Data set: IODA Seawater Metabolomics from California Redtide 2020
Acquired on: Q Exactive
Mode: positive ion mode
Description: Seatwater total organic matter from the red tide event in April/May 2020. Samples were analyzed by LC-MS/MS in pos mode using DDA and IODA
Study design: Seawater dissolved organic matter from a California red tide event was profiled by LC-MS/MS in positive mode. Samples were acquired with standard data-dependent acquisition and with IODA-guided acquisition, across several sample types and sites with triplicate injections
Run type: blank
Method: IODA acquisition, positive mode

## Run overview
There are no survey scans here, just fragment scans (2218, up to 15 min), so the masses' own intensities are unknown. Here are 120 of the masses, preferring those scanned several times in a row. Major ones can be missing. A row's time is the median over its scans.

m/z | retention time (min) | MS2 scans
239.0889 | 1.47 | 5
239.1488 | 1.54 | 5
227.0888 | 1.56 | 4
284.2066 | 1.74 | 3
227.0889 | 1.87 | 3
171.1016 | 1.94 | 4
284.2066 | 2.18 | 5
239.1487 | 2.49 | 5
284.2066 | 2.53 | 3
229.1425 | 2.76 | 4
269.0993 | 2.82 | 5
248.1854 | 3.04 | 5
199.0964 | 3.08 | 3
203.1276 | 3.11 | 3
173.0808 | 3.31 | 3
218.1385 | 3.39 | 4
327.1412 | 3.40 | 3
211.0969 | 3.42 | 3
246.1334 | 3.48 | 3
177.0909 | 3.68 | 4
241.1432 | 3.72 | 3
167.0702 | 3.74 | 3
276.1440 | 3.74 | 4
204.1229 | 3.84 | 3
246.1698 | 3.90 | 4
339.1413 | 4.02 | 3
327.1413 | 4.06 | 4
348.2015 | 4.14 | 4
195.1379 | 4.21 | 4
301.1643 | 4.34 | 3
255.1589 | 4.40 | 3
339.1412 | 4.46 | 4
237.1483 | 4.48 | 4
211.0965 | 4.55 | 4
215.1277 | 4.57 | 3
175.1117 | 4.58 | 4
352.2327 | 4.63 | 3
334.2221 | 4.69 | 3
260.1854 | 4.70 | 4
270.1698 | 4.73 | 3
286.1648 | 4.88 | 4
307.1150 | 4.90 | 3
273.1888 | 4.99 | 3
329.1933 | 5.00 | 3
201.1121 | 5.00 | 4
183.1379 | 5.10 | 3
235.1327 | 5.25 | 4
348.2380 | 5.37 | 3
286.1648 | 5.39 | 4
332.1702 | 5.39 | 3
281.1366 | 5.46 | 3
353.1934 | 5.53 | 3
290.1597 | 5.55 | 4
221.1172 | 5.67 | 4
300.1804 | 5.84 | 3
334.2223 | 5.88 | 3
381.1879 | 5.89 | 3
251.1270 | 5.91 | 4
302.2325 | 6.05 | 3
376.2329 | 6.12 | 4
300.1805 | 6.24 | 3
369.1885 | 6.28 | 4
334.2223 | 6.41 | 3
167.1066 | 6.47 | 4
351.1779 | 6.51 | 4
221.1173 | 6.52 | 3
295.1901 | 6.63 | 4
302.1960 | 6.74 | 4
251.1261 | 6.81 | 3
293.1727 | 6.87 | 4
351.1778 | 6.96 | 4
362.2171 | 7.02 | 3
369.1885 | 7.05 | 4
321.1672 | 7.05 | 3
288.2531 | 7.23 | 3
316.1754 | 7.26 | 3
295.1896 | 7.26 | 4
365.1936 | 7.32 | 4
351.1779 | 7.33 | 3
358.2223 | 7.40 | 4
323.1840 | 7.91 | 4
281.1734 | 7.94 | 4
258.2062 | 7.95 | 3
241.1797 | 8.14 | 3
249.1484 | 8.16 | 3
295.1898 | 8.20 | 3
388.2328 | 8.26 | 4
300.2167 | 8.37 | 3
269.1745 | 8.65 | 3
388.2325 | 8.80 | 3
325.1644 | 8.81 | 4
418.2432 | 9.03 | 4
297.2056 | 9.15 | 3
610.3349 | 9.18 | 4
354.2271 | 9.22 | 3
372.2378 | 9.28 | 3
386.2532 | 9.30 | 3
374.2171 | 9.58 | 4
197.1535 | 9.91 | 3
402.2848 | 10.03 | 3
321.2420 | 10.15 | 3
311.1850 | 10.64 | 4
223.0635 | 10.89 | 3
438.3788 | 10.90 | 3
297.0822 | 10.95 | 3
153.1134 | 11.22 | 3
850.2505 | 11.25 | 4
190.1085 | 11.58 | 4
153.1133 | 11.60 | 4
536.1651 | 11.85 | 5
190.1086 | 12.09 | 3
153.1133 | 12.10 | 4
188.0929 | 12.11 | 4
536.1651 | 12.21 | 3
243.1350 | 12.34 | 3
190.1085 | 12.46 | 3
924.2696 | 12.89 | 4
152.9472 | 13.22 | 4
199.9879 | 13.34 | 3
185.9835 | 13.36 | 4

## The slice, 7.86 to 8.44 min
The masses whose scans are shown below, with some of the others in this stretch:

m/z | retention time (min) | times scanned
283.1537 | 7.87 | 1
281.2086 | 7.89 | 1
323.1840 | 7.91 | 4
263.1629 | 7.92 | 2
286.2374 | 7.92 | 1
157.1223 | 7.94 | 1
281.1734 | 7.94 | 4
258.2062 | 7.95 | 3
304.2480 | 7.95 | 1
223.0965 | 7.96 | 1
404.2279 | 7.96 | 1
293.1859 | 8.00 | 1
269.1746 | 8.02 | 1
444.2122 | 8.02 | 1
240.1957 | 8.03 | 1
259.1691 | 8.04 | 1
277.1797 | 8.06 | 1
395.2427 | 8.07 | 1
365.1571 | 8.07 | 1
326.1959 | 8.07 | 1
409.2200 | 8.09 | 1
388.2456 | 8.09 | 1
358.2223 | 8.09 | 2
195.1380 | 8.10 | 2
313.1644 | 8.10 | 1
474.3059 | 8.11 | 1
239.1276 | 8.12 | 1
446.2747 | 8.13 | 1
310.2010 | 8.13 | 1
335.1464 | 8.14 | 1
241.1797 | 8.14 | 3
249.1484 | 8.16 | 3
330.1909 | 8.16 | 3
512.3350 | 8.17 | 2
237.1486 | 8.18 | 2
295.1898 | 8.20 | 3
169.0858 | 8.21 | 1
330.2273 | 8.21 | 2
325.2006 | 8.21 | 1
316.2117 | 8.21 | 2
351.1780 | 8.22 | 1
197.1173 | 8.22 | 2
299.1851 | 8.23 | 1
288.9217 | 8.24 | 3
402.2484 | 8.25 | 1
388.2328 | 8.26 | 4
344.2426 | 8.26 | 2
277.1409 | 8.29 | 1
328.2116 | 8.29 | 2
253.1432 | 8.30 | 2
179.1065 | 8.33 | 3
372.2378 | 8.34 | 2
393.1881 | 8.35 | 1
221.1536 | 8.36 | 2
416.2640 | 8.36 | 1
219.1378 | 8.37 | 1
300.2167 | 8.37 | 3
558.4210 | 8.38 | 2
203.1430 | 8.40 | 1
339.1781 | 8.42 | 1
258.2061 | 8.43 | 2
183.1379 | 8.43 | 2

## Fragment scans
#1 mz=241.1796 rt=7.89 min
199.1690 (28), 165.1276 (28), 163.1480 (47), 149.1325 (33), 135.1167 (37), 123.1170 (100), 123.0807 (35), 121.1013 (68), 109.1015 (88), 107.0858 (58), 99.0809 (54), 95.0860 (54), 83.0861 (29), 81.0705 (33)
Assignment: Likely formula C14H24O3 ([M+H]+, ion C14H25O3+).
Peak assignments: 199.1690: C12H23O2+ loss of C2H2O; 165.1276: C11H17O+ loss of C3H8O2; 163.1480: C12H19+ loss of C2H6O3; 149.1325: C11H17+ loss of C3H8O3; 135.1167: C10H15+; 123.1170: C9H15+; 109.1015: C8H13+; 107.0858: C8H11+; 99.0809: C6H11O+; 95.0860: C7H11+; 83.0861: C6H11+; 81.0705: C6H9+

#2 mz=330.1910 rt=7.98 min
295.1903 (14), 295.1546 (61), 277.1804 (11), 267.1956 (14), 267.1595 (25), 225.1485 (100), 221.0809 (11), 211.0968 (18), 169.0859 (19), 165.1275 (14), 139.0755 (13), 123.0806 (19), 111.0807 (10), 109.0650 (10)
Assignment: Likely formula C16H24O6 ([M+NH4]+, ion C16H28NO6+).
Peak assignments: 295.1546: C16H23O5+ loss of H2O + NH3; 267.1595: C15H23O4+ loss of CH5NO2; 225.1485: C13H21O3+; 211.0968: C11H15O4+; 169.0859: C9H13O3+; 165.1275: C11H17O+; 111.0807: C7H11O+; 109.0650: C7H9O+

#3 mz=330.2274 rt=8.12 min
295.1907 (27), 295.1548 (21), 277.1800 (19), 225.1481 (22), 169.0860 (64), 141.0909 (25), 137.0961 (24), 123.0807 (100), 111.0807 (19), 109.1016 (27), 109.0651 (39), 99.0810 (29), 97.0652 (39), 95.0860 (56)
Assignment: Likely formula C17H28O5 ([M+NH4]+, ion C17H32NO5+).
Peak assignments: 295.1907: C17H27O4+ loss of H2O + NH3; 277.1800: C17H25O3+ loss of 2 H2O + NH3; 225.1481: C13H21O3+; 169.0860: C9H13O3+; 141.0909: C8H13O2+; 111.0807: C7H11O+; 109.1016: C8H13+; 109.0651: C7H9O+; 99.0810: C6H11O+; 97.0652: C6H9O+; 95.0860: C7H11+

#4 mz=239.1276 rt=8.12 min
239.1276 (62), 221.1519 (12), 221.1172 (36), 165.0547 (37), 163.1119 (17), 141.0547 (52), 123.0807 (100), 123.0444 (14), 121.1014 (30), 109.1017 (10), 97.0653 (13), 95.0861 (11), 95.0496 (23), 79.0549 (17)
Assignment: Likely formula C13H18O4 ([M+H]+, ion C13H19O4+).
Peak assignments: 239.1276: precursor; 221.1172: C13H17O3+ loss of H2O; 165.0547: C9H9O3+ loss of C4H10O; 163.1119: C11H15O+ loss of C2H4O3; 141.0547: C7H9O3+ loss of C6H10O; 123.0444: C7H7O2+; 109.1017: C8H13+; 97.0653: C6H9O+; 95.0861: C7H11+; 95.0496: C6H7O+; 79.0549: C6H7+

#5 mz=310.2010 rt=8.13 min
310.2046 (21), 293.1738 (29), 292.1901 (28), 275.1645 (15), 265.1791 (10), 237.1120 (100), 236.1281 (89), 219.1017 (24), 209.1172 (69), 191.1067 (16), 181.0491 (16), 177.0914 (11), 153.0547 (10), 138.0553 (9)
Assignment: The ion is C17H28NO4+.
Peak assignments: 310.2046: precursor; 292.1901: C17H26NO3+ loss of H2O; 275.1645: C17H23O3+ loss of H2O + NH3; 237.1120: C13H17O4+ loss of C4H11N; 236.1281: C13H18NO3+ loss of C4H10O; 209.1172: C12H17O3+; 191.1067: C12H15O2+; 181.0491: C9H9O4+; 177.0914: C11H13O2+; 153.0547: C8H9O3+; 138.0553: C7H8NO2+

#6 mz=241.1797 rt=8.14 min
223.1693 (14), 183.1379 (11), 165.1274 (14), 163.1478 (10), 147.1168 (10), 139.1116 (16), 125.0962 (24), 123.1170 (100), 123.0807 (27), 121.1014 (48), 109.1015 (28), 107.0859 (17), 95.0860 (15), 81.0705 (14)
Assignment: Likely formula C14H24O3 ([M+H]+, ion C14H25O3+).
Peak assignments: 223.1693: C14H23O2+ loss of H2O; 183.1379: C11H19O2+ loss of C3H6O; 165.1274: C11H17O+ loss of C3H8O2; 163.1478: C12H19+ loss of C2H6O3; 147.1168: C11H15+; 139.1116: C9H15O+; 125.0962: C8H13O+; 123.1170: C9H15+; 109.1015: C8H13+; 107.0859: C8H11+; 95.0860: C7H11+; 81.0705: C6H9+

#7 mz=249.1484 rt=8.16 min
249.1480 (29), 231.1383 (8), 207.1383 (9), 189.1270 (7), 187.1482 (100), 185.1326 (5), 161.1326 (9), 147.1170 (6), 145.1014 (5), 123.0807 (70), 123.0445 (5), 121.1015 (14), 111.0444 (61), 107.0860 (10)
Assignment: The ion is C15H21O3+.
Peak assignments: 249.1480: precursor; 231.1383: C15H19O2+ loss of H2O; 207.1383: C13H19O2+ loss of C2H2O; 189.1270: C13H17O+ loss of C2H4O2; 187.1482: C14H19+ loss of CH2O3; 185.1326: C14H17+ loss of CH2O2 + H2O; 161.1326: C12H17+ loss of C3H4O3; 147.1170: C11H15+; 145.1014: C11H13+; 123.0445: C7H7O2+; 111.0444: C6H7O2+; 107.0860: C8H11+

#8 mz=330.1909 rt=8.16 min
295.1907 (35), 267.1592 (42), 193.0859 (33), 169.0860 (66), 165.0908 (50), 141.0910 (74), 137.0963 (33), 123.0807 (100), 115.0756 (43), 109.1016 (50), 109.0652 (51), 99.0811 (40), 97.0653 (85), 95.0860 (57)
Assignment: Likely formula C16H24O6 ([M+NH4]+, ion C16H28NO6+).
Peak assignments: 267.1592: C15H23O4+ loss of CH5NO2; 169.0860: C9H13O3+; 165.0908: C10H13O2+; 141.0910: C8H13O2+; 115.0756: C6H11O2+; 109.1016: C8H13+; 109.0652: C7H9O+; 99.0811: C6H11O+; 97.0653: C6H9O+; 95.0860: C7H11+

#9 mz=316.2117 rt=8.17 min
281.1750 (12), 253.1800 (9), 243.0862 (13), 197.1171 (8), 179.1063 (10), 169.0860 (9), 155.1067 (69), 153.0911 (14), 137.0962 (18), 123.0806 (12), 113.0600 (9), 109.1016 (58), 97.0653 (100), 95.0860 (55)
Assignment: The ion is C16H30NO5+.
Peak assignments: 281.1750: C16H25O4+ loss of H2O + NH3; 253.1800: C15H25O3+ loss of CH5NO2; 197.1171: C11H17O3+; 169.0860: C9H13O3+; 155.1067: C9H15O2+; 153.0911: C9H13O2+; 113.0600: C6H9O2+; 109.1016: C8H13+; 97.0653: C6H9O+; 95.0860: C7H11+

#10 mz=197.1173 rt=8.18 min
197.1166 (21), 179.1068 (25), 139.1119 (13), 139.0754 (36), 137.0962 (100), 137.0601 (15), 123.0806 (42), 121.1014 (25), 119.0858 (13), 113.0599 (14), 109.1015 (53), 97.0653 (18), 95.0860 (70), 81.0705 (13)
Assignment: The ion is C11H17O3+.
Peak assignments: 197.1166: precursor; 179.1068: C11H15O2+ loss of H2O; 139.1119: C9H15O+ loss of C2H2O2; 137.0601: C8H9O2+ loss of C3H8O; 119.0858: C9H11+ loss of C2H6O3; 113.0599: C6H9O2+ loss of C5H8O; 109.1015: C8H13+ loss of C3H4O3; 97.0653: C6H9O+; 95.0860: C7H11+; 81.0705: C6H9+

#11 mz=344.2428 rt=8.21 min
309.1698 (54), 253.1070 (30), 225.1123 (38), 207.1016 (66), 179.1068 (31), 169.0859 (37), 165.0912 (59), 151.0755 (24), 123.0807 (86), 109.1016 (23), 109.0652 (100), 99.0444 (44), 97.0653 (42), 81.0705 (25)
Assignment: Likely formula C18H30O5 ([M+NH4]+, ion C18H34NO5+).
Peak assignments: 179.1068: C11H15O2+; 169.0859: C9H13O3+; 165.0912: C10H13O2+; 151.0755: C9H11O2+; 109.1016: C8H13+; 109.0652: C7H9O+; 99.0444: C5H7O2+; 97.0653: C6H9O+; 81.0705: C6H9+

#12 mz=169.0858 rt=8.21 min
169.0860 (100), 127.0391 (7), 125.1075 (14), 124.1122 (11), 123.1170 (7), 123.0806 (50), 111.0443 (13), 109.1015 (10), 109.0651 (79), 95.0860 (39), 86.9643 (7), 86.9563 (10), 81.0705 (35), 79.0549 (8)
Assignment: The ion is C9H13O3+.
Peak assignments: 169.0860: precursor; 127.0391: C6H7O3+ loss of C3H6; 111.0443: C6H7O2+ loss of C3H6O; 109.0651: C7H9O+ loss of C2H4O2; 95.0860: C7H11+ loss of C2H2O3; 81.0705: C6H9+ loss of C3H4O3; 79.0549: C6H7+ loss of C3H6O3

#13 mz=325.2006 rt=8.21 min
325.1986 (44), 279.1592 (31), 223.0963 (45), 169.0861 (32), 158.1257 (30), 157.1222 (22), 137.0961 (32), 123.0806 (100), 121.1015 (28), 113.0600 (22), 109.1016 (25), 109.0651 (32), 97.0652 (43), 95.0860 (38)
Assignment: The ion is C18H29O5+.
Peak assignments: 325.1986: precursor; 279.1592: C16H23O4+ loss of C2H6O; 223.0963: C12H15O4+; 169.0861: C9H13O3+; 157.1222: C9H17O2+; 113.0600: C6H9O2+; 109.1016: C8H13+; 109.0651: C7H9O+; 97.0652: C6H9O+; 95.0860: C7H11+

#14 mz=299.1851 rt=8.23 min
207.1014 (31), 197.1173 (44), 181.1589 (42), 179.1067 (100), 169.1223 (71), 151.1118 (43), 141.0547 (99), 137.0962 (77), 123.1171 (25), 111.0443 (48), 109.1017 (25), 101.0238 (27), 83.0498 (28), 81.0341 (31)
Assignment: Likely formula C16H26O5 ([M+H]+, ion C16H27O5+).
Peak assignments: 197.1173: C11H17O3+; 181.1589: C12H21O+; 179.1067: C11H15O2+; 169.1223: C10H17O2+; 151.1118: C10H15O+; 141.0547: C7H9O3+; 123.1171: C9H15+; 111.0443: C6H7O2+; 109.1017: C8H13+; 101.0238: C4H5O3+; 83.0498: C5H7O+; 81.0341: C5H5O+

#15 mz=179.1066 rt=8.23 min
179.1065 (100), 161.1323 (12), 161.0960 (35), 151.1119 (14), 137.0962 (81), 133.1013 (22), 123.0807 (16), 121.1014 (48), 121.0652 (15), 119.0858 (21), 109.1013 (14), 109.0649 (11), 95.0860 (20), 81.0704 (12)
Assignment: The ion is C11H15O2+.
Peak assignments: 179.1065: precursor; 161.0960: C11H13O+ loss of H2O; 151.1119: C10H15O+ loss of CO; 133.1013: C10H13+ loss of CH2O2; 121.0652: C8H9O+ loss of C3H6O; 119.0858: C9H11+ loss of C2H4O2; 109.1013: C8H13+ loss of C3H2O2; 109.0649: C7H9O+ loss of C4H6O; 95.0860: C7H11+ loss of C4H4O2; 81.0704: C6H9+ loss of C5H6O2

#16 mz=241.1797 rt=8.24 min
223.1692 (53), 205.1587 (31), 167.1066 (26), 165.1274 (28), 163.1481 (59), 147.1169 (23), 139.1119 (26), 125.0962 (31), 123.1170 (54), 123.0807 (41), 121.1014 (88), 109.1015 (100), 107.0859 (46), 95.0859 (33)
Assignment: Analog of 7-methylidene-10-oxo-4-propan-2-ylundec-5-enoic acid (C=C(C=CC(CCC(=O)O)C(C)C)CCC(C)=O); mass difference -12.0000, -C. So [M+H]+ of C14H24O3. The link is tentative.
Peak assignments: 223.1692: C14H23O2+ loss of H2O; 205.1587: C14H21O+ loss of 2 H2O; 167.1066: C10H15O2+ loss of C4H10O; 165.1274: C11H17O+ loss of C3H8O2; 163.1481: C12H19+ loss of C2H6O3; 147.1169: C11H15+; 139.1119: C9H15O+; 125.0962: C8H13O+; 123.1170: C9H15+; 109.1015: C8H13+; 107.0859: C8H11+; 95.0859: C7H11+

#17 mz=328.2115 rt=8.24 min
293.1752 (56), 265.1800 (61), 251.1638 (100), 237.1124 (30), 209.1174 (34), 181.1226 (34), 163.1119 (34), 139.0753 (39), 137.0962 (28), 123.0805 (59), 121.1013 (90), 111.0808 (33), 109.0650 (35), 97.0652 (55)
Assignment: The ion is C17H30NO5+.
Peak assignments: 293.1752: C17H25O4+ loss of H2O + NH3; 265.1800: C16H25O3+ loss of CH5NO2; 251.1638: C15H23O3+ loss of C2H7NO2; 209.1174: C12H17O3+; 181.1226: C11H17O2+; 163.1119: C11H15O+; 111.0808: C7H11O+; 109.0650: C7H9O+; 97.0652: C6H9O+

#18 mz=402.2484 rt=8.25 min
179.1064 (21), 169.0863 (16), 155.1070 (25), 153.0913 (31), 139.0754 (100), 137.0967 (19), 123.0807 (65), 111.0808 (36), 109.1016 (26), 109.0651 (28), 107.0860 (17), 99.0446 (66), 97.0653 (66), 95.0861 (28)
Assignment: Ion formula probably C20H36NO7+.
Peak assignments: 179.1064: C11H15O2+; 169.0863: C9H13O3+; 155.1070: C9H15O2+; 153.0913: C9H13O2+; 111.0808: C7H11O+; 109.1016: C8H13+; 109.0651: C7H9O+; 107.0860: C8H11+; 99.0446: C5H7O2+; 97.0653: C6H9O+; 95.0861: C7H11+

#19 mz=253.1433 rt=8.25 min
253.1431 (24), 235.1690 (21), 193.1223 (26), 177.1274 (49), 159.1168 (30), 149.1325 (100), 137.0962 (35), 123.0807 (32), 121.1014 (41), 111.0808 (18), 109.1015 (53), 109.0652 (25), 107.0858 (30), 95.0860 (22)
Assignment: The ion is C14H21O4+.
Peak assignments: 253.1431: precursor; 193.1223: C12H17O2+ loss of C2H4O2; 177.1274: C12H17O+ loss of C2H4O3; 159.1168: C12H15+ loss of C2H6O4; 149.1325: C11H17+; 111.0808: C7H11O+; 109.1015: C8H13+; 109.0652: C7H9O+; 107.0858: C8H11+; 95.0860: C7H11+

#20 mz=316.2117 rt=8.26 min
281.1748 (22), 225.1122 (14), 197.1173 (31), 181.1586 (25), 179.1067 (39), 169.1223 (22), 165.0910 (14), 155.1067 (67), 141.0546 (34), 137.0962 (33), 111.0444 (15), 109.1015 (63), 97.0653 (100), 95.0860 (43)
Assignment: Likely formula C16H26O5 ([M+NH4]+, ion C16H30NO5+).
Peak assignments: 281.1748: C16H25O4+ loss of H2O + NH3; 197.1173: C11H17O3+; 181.1586: C12H21O+; 169.1223: C10H17O2+; 165.0910: C10H13O2+; 155.1067: C9H15O2+; 141.0546: C7H9O3+; 111.0444: C6H7O2+; 109.1015: C8H13+; 97.0653: C6H9O+; 95.0860: C7H11+

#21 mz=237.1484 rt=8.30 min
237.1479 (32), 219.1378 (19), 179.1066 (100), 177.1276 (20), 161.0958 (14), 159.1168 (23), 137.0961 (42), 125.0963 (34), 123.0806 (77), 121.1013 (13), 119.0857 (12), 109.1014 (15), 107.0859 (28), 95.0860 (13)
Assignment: The ion is C14H21O3+.
Peak assignments: 237.1479: precursor; 219.1378: C14H19O2+ loss of H2O; 179.1066: C11H15O2+ loss of C3H6O; 177.1276: C12H17O+ loss of C2H4O2; 161.0958: C11H13O+ loss of C3H8O2; 159.1168: C12H15+ loss of C2H6O3; 125.0963: C8H13O+; 119.0857: C9H11+; 109.1014: C8H13+; 107.0859: C8H11+; 95.0860: C7H11+

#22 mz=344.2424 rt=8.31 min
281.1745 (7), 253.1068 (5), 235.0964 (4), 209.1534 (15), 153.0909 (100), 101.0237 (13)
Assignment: The ion is C18H34NO5+.
Peak assignments: 281.1745: C16H25O4+; 209.1534: C13H21O2+; 153.0909: C9H13O2+; 101.0237: C4H5O3+

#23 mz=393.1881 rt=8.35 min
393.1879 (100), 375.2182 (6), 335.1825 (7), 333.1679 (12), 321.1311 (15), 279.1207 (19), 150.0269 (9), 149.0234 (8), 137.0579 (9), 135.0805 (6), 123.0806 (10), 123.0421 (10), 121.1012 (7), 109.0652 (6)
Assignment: Ion formula probably C19H30NaO7+.
Peak assignments: 393.1879: precursor; 335.1825: C17H28NaO5+ loss of C2H2O2; 333.1679: C17H26NaO5+ loss of C2H4O2; 321.1311: C15H22NaO6+ loss of C4H8O; 279.1207: C13H20NaO5+; 149.0234: C8H5O3+; 137.0579: C6H10NaO2+; 135.0805: C9H11O+; 123.0421: C5H8NaO2+; 109.0652: C7H9O+

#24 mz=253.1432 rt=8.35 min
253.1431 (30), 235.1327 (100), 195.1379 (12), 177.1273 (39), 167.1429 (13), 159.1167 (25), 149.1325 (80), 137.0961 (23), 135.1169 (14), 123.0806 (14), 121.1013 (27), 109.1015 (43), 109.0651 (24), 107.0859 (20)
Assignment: The ion is C14H21O4+.
Peak assignments: 253.1431: precursor; 235.1327: C14H19O3+ loss of H2O; 195.1379: C12H19O2+ loss of C2H2O2; 177.1273: C12H17O+ loss of C2H4O3; 167.1429: C11H19O+ loss of C3H2O3; 159.1167: C12H15+ loss of C2H6O4; 149.1325: C11H17+; 135.1169: C10H15+; 109.1015: C8H13+; 109.0651: C7H9O+; 107.0859: C8H11+

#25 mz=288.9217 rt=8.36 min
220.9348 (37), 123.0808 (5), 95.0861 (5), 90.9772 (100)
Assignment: Reads as inorganic or metal-containing ion. A better scan would help confirm this.

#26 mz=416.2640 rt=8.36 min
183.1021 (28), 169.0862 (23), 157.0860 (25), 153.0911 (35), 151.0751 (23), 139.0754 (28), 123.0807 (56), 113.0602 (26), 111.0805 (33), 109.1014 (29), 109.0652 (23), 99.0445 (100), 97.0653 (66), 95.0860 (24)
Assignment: Likely formula C21H34O7 ([M+NH4]+, ion C21H38NO7+).
Peak assignments: 183.1021: C10H15O3+; 169.0862: C9H13O3+; 157.0860: C8H13O3+; 153.0911: C9H13O2+; 151.0751: C9H11O2+; 113.0602: C6H9O2+; 111.0805: C7H11O+; 109.1014: C8H13+; 109.0652: C7H9O+; 99.0445: C5H7O2+; 97.0653: C6H9O+; 95.0860: C7H11+

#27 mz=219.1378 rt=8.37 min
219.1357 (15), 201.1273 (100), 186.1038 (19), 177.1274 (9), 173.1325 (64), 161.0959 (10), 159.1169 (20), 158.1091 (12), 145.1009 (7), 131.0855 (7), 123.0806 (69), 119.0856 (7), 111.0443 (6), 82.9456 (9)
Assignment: The ion is C14H19O2+.
Peak assignments: 201.1273: C14H17O+ loss of H2O; 186.1038: C13H14O+•; 177.1274: C12H17O+ loss of C2H2O; 173.1325: C13H17+ loss of CH2O2; 161.0959: C11H13O+ loss of C3H6O; 159.1169: C12H15+ loss of C2H4O2; 158.1091: C12H14+•; 145.1009: C11H13+ loss of C3H6O2; 131.0855: C10H11+ loss of C4H8O2; 119.0856: C9H11+; 111.0443: C6H7O2+

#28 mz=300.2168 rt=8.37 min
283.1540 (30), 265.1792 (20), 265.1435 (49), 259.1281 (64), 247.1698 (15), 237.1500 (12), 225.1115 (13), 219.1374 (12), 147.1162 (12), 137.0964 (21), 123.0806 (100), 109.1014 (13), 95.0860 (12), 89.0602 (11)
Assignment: Likely formula C16H26O4 ([M+NH4]+, ion C16H30NO4+).
Peak assignments: 247.1698: C16H23O2+ loss of 2 H2O + NH3; 237.1500: C14H21O3+; 147.1162: C11H15+; 109.1014: C8H13+; 95.0860: C7H11+

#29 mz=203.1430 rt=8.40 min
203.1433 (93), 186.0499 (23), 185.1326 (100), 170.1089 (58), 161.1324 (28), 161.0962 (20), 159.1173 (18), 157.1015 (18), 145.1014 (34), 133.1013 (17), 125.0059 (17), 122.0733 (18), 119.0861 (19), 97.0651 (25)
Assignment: The ion is C14H19O+.
Peak assignments: 203.1433: precursor; 185.1326: C14H17+ loss of H2O; 170.1089: C13H14+•; 161.1324: C12H17+ loss of C2H2O; 161.0962: C11H13O+ loss of C3H6; 159.1173: C12H15+ loss of C2H4O; 157.1015: C12H13+ loss of C2H6O; 145.1014: C11H13+ loss of C3H6O; 133.1013: C10H13+ loss of C4H6O; 122.0733: C8H10O+•; 119.0861: C9H11+ loss of C5H8O; 97.0651: C6H9O+

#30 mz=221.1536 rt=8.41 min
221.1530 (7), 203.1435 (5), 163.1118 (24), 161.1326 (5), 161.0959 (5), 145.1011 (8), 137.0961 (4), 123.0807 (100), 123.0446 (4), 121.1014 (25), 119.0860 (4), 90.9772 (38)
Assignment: The ion is C14H21O2+.
Peak assignments: 221.1530: precursor; 203.1435: C14H19O+ loss of H2O; 163.1118: C11H15O+ loss of C3H6O; 161.1326: C12H17+ loss of C2H4O2; 161.0959: C11H13O+ loss of C3H8O; 145.1011: C11H13+ loss of C3H8O2; 123.0446: C7H7O2+ loss of C7H14; 119.0860: C9H11+

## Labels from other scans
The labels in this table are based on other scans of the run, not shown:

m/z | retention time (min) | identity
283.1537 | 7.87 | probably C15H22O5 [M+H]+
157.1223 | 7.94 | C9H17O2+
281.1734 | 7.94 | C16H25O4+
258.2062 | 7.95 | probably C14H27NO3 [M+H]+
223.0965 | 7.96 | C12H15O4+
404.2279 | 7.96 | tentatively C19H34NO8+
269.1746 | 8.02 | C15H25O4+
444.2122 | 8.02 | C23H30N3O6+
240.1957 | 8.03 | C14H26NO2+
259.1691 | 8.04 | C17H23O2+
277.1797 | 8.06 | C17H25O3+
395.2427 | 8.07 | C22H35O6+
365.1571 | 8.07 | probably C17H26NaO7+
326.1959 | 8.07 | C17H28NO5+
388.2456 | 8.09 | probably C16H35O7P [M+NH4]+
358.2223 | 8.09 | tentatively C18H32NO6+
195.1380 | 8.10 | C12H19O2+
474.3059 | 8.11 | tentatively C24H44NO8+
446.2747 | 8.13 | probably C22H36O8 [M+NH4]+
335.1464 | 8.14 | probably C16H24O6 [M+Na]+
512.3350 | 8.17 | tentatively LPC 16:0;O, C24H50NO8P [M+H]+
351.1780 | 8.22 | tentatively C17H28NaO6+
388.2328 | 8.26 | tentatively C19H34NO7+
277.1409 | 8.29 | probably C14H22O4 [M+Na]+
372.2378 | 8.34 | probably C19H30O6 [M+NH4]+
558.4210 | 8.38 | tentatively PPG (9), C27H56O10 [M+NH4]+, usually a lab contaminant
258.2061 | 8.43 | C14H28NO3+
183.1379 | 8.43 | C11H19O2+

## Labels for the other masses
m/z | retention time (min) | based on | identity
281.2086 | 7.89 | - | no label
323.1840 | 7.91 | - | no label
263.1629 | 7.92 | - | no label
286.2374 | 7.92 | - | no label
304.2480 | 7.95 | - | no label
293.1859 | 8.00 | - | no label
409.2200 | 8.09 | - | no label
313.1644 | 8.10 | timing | probably [M+H]+ of the molecule that gives 335.1464 (C16H24O6)
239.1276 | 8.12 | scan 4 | probably C13H18O4 [M+H]+
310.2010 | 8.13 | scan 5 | C17H28NO4+
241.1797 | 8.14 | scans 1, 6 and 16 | probably C14H24O3 [M+H]+
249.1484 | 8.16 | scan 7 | C15H21O3+
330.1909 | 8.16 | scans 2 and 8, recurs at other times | probably C16H24O6 [M+NH4]+ (perhaps background, or a peak's tail)
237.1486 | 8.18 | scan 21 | C14H21O3+
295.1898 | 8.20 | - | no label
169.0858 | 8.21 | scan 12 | C9H13O3+
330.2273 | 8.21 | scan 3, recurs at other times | probably C17H28O5 [M+NH4]+ (perhaps background, or a peak's tail)
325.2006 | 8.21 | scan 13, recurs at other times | C18H29O5+ (perhaps background, or a peak's tail)
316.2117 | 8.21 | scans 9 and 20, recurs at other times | probably C16H26O5 [M+NH4]+ (perhaps background, or a peak's tail)
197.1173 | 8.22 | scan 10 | C11H17O3+
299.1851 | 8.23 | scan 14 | probably C16H26O5 [M+H]+
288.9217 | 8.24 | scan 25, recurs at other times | probably an inorganic or metal-containing ion (perhaps background, or a peak's tail)
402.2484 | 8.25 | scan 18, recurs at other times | tentatively C20H36NO7+ (perhaps background, or a peak's tail)
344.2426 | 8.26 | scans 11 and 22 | probably C18H30O5 [M+NH4]+
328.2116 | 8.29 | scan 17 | C17H30NO5+
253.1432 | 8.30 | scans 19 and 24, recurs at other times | C14H21O4+ (perhaps background, or a peak's tail)
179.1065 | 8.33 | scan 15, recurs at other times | C11H15O2+ (perhaps background, or a peak's tail)
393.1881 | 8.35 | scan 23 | tentatively C19H30NaO7+
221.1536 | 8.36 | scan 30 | C14H21O2+
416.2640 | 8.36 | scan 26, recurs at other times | probably C21H34O7 [M+NH4]+ (perhaps background, or a peak's tail)
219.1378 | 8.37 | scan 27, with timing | probably [M+H-2H2O]+ of the molecule that gives 277.1409 (C14H22O4)
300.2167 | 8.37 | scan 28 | probably C16H26O4 [M+NH4]+
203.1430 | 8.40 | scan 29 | C14H19O+
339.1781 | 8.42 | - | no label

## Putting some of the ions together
- At 8.14 min, 2 masses probably come from one molecule, C16H24O6: 335.1464 [M+Na]+ and 313.1644 [M+H]+.
- At 8.29 min, 2 masses probably come from one molecule, C14H22O4: 277.1409 [M+Na]+ and 219.1378 [M+H-2H2O]+.